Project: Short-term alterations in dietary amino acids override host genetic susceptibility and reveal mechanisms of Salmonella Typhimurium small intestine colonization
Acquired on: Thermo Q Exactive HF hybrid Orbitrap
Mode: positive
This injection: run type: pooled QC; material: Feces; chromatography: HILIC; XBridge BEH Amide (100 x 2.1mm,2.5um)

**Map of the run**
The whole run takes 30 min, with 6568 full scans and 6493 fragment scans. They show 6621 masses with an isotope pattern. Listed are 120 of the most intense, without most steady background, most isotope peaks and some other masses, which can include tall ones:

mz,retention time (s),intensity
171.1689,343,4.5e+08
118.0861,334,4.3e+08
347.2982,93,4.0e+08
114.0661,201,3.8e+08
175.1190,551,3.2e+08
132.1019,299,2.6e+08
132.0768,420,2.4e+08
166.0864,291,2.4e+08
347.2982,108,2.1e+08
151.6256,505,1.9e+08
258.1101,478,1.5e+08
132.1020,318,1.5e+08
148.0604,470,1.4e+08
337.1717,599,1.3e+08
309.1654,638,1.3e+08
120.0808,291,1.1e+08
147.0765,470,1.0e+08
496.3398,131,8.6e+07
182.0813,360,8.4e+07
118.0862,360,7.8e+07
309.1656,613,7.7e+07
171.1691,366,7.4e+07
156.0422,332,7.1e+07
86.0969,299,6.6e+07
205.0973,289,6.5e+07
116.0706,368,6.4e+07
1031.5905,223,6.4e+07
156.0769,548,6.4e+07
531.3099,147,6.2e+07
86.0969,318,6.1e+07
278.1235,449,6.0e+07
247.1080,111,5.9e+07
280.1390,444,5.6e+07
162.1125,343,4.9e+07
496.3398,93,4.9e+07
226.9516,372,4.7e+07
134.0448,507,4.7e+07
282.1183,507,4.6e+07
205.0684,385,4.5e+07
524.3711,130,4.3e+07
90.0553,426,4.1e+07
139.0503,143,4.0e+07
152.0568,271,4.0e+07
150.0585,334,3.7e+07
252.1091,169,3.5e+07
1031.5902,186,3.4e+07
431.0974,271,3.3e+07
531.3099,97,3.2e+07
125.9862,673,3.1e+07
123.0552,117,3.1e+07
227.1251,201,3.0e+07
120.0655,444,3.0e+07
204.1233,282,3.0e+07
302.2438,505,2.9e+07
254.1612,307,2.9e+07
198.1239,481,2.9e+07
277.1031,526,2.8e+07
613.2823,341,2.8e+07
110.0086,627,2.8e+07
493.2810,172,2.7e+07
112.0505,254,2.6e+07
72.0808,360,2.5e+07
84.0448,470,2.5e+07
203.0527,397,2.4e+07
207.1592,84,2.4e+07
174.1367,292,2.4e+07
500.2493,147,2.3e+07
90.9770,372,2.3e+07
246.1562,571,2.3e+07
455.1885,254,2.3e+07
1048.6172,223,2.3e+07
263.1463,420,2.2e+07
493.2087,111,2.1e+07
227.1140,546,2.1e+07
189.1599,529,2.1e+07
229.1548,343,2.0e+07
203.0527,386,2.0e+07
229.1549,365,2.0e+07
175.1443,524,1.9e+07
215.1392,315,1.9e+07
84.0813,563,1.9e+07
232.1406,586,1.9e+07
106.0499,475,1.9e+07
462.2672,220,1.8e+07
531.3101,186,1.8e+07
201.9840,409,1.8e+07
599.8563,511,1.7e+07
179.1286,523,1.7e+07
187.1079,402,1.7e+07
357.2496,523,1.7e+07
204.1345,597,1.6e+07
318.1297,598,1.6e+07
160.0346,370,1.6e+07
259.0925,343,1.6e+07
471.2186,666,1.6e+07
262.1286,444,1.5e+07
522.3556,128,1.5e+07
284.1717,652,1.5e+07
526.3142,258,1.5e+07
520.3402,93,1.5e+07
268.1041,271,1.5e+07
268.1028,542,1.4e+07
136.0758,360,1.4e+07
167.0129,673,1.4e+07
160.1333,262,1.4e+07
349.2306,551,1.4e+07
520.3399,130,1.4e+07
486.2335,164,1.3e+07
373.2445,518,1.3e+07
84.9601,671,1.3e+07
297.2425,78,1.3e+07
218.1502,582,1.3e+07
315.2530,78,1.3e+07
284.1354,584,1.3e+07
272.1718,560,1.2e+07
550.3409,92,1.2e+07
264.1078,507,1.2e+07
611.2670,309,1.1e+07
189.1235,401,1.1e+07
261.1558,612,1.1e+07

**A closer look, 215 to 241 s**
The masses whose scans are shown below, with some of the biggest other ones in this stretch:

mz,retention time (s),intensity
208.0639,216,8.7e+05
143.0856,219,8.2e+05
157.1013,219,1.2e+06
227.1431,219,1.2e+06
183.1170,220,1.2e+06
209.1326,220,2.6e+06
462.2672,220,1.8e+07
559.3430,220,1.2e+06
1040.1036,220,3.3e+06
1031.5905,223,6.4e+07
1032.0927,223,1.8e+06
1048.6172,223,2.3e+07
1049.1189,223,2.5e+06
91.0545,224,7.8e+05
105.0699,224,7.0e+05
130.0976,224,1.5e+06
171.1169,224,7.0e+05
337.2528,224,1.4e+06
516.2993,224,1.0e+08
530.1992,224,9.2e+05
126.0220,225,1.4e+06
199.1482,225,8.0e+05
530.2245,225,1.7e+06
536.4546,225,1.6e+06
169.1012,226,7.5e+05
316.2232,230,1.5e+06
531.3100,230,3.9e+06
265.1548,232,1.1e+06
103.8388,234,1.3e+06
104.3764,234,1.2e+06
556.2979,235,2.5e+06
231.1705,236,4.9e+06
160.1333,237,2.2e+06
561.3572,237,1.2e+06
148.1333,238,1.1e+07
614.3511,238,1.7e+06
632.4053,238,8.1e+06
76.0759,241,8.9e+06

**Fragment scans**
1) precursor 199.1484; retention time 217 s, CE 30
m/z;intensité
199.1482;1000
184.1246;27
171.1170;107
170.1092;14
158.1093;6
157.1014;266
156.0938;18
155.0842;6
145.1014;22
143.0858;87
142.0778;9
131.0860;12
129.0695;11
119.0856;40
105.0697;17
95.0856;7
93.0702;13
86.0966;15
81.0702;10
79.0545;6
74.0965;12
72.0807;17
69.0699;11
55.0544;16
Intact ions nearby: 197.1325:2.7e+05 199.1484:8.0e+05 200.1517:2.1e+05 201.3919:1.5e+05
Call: Composition C15H19+; not identified further. (p = 1.00).
Peak formulas, by exact mass: m/z 199.1482 precursor | m/z 184.1246 C14H16+• | m/z 171.1170 C13H15+ | m/z 157.1014 C12H13+ | m/z 145.1014 C11H13+ | m/z 143.0858 C11H11+ | m/z 131.0860 C10H11+ | m/z 129.0695 C10H9+ | m/z 119.0856 C9H11+ | m/z 105.0697 C8H9+ | m/z 93.0702 C7H9+ | m/z 69.0699 C5H9+ | m/z 55.0544 C4H7+

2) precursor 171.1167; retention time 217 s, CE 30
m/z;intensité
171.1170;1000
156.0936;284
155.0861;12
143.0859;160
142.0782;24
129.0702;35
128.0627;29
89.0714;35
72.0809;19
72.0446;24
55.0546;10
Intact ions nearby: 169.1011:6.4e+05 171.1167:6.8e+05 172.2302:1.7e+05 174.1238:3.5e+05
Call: Elutes with scan 1, which has this ion among its fragments, so it may be a piece broken off in the ion source. From this scan alone: Composition C13H15+; not identified further. (p = 0.98).
Peak formulas, by exact mass: m/z 171.1170 precursor | m/z 156.0936 C12H12+• | m/z 155.0861 C12H11+ | m/z 143.0859 C11H11+ | m/z 129.0702 C10H9+ | m/z 128.0627 C10H8+•

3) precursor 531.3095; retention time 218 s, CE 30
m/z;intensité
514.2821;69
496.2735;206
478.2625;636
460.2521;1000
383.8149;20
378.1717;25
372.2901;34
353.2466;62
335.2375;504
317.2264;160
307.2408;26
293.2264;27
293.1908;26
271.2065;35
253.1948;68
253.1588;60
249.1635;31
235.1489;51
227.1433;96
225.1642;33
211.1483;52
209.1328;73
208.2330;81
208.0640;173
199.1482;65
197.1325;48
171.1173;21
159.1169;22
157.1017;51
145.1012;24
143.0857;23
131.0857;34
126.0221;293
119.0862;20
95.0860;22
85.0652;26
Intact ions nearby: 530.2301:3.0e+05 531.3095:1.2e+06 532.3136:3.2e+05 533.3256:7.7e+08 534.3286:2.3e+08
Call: Ion C26H47N2O7S+, likely [M+NH4]+ of C26H43NO7S; structure open. (p = 0.97). Class: Steroids and steroid derivatives.
Chance of each structure for C26H43NO7S [M+NH4]+: 44% 7-oxo-taurodeoxycholate, CC(CCC(=O)NCCS(=O)(=O)O)C1CCC2C3C(=O)CC4CC(O)CCC4(C)C3CC(O)C12C | 56% something else
Peak formulas, by exact mass: m/z 496.2735 C26H42NO6S+ | m/z 478.2625 C26H40NO5S+ | m/z 460.2521 C26H38NO4S+ | m/z 353.2466 C16H37N2O4S+ | m/z 253.1948 C19H25+ | m/z 235.1489 C18H19+ | m/z 227.1433 C16H19O+ | m/z 211.1483 C16H19+ | m/z 208.0640 C7H14NO4S+ | m/z 199.1482 C15H19+ | m/z 197.1325 C15H17+ | m/z 157.1017 C12H13+ | m/z 126.0221 C2H8NO3S+

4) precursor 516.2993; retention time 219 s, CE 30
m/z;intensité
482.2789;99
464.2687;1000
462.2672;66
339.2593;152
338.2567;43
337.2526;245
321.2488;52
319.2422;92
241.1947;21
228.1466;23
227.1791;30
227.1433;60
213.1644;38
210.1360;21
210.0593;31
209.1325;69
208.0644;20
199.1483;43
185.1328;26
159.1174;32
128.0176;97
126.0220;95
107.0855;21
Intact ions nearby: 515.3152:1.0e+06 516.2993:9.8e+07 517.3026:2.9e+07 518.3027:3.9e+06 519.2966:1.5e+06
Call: Taurocholic acid, CC(CCC(=O)NCCS(=O)(=O)O)C1CCC2C3C(O)CC4CC(O)CCC4(C)C3CC(O)C12C or a close isomer (C26H45NO7S, [M+H]+). (p = 0.91). Class: Steroids and steroid derivatives.
Chance of each structure for C26H45NO7S [M+H]+: 22% Taurocholic acid, CC(CCC(=O)NCCS(=O)(=O)O)C1CCC2C3C(O)CC4CC(O)CCC4(C)C3CC(O)C12C | 12% CC(CCC(=O)NCCS(=O)(=O)O)C1CCC2C3(O)CCC4CC(O)CCC4(C)C3CC(O)C12C | 3% CC(CCC(=O)NCCS(=O)(=O)O)C1C(O)CC2C3C(O)CC4CC(O)CCC4(C)C3CCC21C | 63% something else
Peak formulas, by exact mass: m/z 464.2687 C22H42NO7S+ | m/z 462.2672 C26H40NO4S+ | m/z 337.2526 C24H33O+ | m/z 319.2422 C24H31+ | m/z 227.1433 C16H19O+ | m/z 209.1325 C16H17+ | m/z 199.1483 C15H19+ | m/z 126.0220 C2H8NO3S+

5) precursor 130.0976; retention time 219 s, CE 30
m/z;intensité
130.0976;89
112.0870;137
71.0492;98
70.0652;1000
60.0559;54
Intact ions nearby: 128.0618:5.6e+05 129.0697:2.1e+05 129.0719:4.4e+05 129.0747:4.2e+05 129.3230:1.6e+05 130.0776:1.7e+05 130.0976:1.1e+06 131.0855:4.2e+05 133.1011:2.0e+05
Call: Ion C5H12N3O+, likely [M+H]+ of C5H11N3O; structure open. (p = 0.88).
Chance of each structure for C5H11N3O [M+H]+: 21% 4-guanidinobutanal, N=C(N)NCCCC=O | 15% 2-hydroxypyrrolidine-1-carboximidamide, N=C(N)N1CCCC1O | 64% something else
Peak formulas, by exact mass: m/z 130.0976 precursor | m/z 112.0870 C5H10N3+ | m/z 71.0492 C4H7O+ | m/z 70.0652 C4H8N+

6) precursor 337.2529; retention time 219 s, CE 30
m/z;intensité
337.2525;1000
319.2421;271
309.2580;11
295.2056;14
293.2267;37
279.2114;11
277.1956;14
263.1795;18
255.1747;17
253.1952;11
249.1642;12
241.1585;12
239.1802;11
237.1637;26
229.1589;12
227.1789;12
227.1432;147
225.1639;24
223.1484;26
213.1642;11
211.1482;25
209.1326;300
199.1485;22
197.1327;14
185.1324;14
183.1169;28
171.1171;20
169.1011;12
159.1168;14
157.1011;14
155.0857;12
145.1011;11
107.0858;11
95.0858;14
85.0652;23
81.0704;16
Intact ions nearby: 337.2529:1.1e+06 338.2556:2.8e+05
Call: Elutes with scan 4, whose fragments include this mass, so it may be a piece broken off in the ion source. Going by this scan only: Ion formula probably C24H33O+. (p = 0.84).
Peak formulas, by exact mass: m/z 337.2525 precursor | m/z 319.2421 C24H31+ | m/z 295.2056 C21H27O+ | m/z 293.2267 C22H29+ | m/z 277.1956 C21H25+ | m/z 263.1795 C20H23+ | m/z 255.1747 C18H23O+ | m/z 249.1642 C19H21+ | m/z 237.1637 C18H21+ | m/z 227.1789 C17H23+ | m/z 227.1432 C16H19O+ | m/z 225.1639 C17H21+ | m/z 223.1484 C17H19+ | m/z 211.1482 C16H19+ | m/z 209.1326 C16H17+ | m/z 199.1485 C15H19+ | m/z 197.1327 C15H17+ | m/z 185.1324 C14H17+ | m/z 183.1169 C14H15+ | m/z 171.1171 C13H15+ | m/z 159.1168 C12H15+ | m/z 157.1011 C12H13+ | m/z 95.0858 C7H11+ | m/z 85.0652 C5H9O+ | m/z 81.0704 C6H9+

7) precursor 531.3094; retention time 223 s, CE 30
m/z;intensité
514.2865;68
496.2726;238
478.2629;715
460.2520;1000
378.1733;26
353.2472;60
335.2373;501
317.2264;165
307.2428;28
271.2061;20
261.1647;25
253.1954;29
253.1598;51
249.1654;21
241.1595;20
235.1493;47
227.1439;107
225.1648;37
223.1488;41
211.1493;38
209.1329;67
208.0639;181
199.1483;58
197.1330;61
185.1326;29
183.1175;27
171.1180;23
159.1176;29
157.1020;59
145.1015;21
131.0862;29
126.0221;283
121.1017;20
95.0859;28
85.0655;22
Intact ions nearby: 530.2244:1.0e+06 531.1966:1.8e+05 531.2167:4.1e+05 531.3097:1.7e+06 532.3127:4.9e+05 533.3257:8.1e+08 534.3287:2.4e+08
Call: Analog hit: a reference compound | CC(CCC(=O)O)C1CCC2C3C(O)CC4CC(NCCS(=O)(=O)O)CCC4(C)C3CC(O)C12C | [M+NH4]+ | delta -2.0157 | -H2. Ion C26H47N2O7S+, neutral C26H43NO7S. The scaffold is a hypothesis.
Peak formulas, by exact mass: m/z 496.2726 C26H42NO6S+ | m/z 478.2629 C26H40NO5S+ | m/z 460.2520 C26H38NO4S+ | m/z 307.2428 C23H31+ | m/z 253.1598 C18H21O+ | m/z 235.1493 C18H19+ | m/z 227.1439 C16H19O+ | m/z 225.1648 C17H21+ | m/z 223.1488 C17H19+ | m/z 211.1493 C16H19+ | m/z 199.1483 C15H19+ | m/z 197.1330 C15H17+ | m/z 185.1326 C14H17+ | m/z 183.1175 C14H15+ | m/z 159.1176 C12H15+ | m/z 157.1020 C12H13+ | m/z 145.1015 C11H13+ | m/z 131.0862 C10H11+ | m/z 126.0221 C2H8NO3S+ | m/z 121.1017 C9H13+ | m/z 95.0859 C7H11+

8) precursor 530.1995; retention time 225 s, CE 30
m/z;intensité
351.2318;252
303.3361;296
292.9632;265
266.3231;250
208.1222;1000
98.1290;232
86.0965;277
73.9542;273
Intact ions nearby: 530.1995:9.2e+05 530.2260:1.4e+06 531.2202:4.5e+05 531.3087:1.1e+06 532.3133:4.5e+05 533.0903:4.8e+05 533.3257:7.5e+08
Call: Fragments with one fitting formula: 86.0965 C5H12N+. Candidate ion formulas, none certain: C25H33NNaO10+ 0.10. The spectrum may be mixed.

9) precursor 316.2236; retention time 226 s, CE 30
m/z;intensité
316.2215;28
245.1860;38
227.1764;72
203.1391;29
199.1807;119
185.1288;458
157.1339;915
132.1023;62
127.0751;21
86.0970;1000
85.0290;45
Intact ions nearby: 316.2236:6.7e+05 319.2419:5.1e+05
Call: Ion C15H30N3O4+, likely [M+H]+ of C15H29N3O4; structure open. (p = 0.97).
Chance of each structure for C15H29N3O4 [M+H]+: 8% Ala-Ile-Ile, CCC(C)C(NC(=O)C(NC(=O)C(C)N)C(C)CC)C(=O)O | 6% Ala-Ile-Leu, CCC(C)C(NC(=O)C(C)N)C(=O)NC(CC(C)C)C(=O)O | 5% Ala-Leu-Ile, CCC(C)C(NC(=O)C(CC(C)C)NC(=O)C(C)N)C(=O)O | 3% Ala-Leu-Leu, CC(C)CC(NC(=O)C(CC(C)C)NC(=O)C(C)N)C(=O)O | 78% something else
Peak formulas, by exact mass: m/z 316.2215 precursor | m/z 227.1764 C12H23N2O2+ | m/z 199.1807 C11H23N2O+ | m/z 185.1288 C9H17N2O2+ | m/z 157.1339 C8H17N2O+ | m/z 132.1023 C6H14NO2+ | m/z 86.0970 C5H12N+ | m/z 85.0290 C4H5O2+

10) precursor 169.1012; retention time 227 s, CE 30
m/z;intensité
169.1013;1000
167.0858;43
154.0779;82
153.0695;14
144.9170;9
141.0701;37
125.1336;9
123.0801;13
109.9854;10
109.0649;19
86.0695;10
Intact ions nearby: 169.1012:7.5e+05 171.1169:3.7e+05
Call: Composition C13H13+; not identified further. (p = 1.00).
Peak formulas, by exact mass: m/z 169.1013 precursor | m/z 154.0779 C12H10+• | m/z 153.0695 C12H9+ | m/z 141.0701 C11H9+

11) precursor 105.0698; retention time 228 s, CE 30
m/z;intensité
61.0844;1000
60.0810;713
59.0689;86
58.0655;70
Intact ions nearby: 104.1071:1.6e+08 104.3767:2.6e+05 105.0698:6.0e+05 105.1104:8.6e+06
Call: Composition C8H9+; not identified further. This scan alone may not settle the call. The spectrum may be mixed.

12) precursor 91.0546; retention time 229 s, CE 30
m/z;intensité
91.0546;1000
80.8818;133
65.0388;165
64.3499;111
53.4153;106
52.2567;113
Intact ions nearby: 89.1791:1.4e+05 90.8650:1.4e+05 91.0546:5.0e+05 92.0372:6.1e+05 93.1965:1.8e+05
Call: Composition C7H7+; not identified further. Possibly formed in the source.

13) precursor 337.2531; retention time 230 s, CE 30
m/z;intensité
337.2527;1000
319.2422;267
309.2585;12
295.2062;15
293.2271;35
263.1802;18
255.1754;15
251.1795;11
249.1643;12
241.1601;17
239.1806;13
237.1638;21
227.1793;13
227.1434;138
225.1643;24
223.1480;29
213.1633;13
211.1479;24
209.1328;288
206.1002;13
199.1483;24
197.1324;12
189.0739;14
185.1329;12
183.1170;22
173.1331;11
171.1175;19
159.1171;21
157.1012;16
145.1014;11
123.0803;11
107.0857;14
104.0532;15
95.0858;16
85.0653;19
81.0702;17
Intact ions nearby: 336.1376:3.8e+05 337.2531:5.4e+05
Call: Comes out with scan 4, whose fragments include this mass, so it may be a piece broken off in the ion source. Without that clue: Ion formula probably C24H33O+. (p = 0.84).
Peak formulas, by exact mass: m/z 337.2527 precursor | m/z 319.2422 C24H31+ | m/z 309.2585 C23H33+ | m/z 295.2062 C21H27O+ | m/z 293.2271 C22H29+ | m/z 263.1802 C20H23+ | m/z 255.1754 C18H23O+ | m/z 249.1643 C19H21+ | m/z 239.1806 C18H23+ | m/z 237.1638 C18H21+ | m/z 227.1793 C17H23+ | m/z 227.1434 C16H19O+ | m/z 225.1643 C17H21+ | m/z 223.1480 C17H19+ | m/z 213.1633 C16H21+ | m/z 211.1479 C16H19+ | m/z 209.1328 C16H17+ | m/z 199.1483 C15H19+ | m/z 197.1324 C15H17+ | m/z 185.1329 C14H17+ | m/z 183.1170 C14H15+ | m/z 171.1175 C13H15+ | m/z 159.1171 C12H15+ | m/z 157.1012 C12H13+ | m/z 107.0857 C8H11+ | m/z 95.0858 C7H11+ | m/z 85.0653 C5H9O+ | m/z 81.0702 C6H9+

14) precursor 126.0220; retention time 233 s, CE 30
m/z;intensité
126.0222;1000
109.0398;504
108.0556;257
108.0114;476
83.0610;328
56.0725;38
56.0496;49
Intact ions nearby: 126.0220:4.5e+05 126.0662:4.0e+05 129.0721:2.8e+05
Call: Composition C2H8NO3S+; not identified further. Possibly formed in the source.

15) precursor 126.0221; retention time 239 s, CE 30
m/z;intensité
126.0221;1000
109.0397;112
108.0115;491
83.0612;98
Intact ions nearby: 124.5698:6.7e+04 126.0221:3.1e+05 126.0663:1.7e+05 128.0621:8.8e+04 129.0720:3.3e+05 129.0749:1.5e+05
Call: Composition C2H8NO3S+; not identified further. Possibly formed in the source. (p = 0.99).
Peak formulas, by exact mass: m/z 126.0221 precursor | m/z 108.0115 C2H6NO2S+

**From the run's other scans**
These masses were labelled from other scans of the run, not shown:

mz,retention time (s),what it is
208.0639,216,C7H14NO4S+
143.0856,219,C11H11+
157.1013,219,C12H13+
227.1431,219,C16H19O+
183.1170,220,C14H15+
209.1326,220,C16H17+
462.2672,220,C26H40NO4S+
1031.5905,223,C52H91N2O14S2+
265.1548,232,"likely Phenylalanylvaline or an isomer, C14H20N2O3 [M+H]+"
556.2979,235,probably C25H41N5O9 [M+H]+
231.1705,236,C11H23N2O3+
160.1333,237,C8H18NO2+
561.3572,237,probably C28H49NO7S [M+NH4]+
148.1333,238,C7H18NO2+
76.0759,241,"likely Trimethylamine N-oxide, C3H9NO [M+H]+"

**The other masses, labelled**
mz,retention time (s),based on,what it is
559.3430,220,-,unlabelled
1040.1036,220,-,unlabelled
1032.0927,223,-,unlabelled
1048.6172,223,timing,probably [2M+NH4]+ of the molecule that gives 516.2993 (Taurocholic acid or an isomer)
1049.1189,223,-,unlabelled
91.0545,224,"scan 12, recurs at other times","probably C7H7+ (perhaps background, or a peak's tail)"
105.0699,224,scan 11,probably C8H9+ (the spectrum may be mixed)
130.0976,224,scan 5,probably C5H11N3O [M+H]+
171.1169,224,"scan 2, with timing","C13H15+, probably an in-source fragment of the molecule that gives 199.1482 (C15H19+)"
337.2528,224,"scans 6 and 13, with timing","C24H33O+, probably an in-source fragment of the molecule that gives 516.2993 (Taurocholic acid or an isomer)"
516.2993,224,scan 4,"Taurocholic acid or an isomer, C26H45NO7S [M+H]+"
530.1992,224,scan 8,unlabelled
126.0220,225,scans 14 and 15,probably C2H8NO3S+
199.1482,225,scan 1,C15H19+
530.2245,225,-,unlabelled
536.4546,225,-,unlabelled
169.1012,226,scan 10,C13H13+
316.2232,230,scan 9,probably C15H29N3O4 [M+H]+
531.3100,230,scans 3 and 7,probably C26H43NO7S [M+NH4]+
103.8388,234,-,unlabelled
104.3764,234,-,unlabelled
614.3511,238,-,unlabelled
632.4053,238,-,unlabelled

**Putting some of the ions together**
- At 224 s, 3 masses probably come from one molecule, Taurocholic acid or an isomer (C26H45NO7S): 516.2993 [M+H]+, 1048.6172 [2M+NH4]+ and 337.2528 fragment.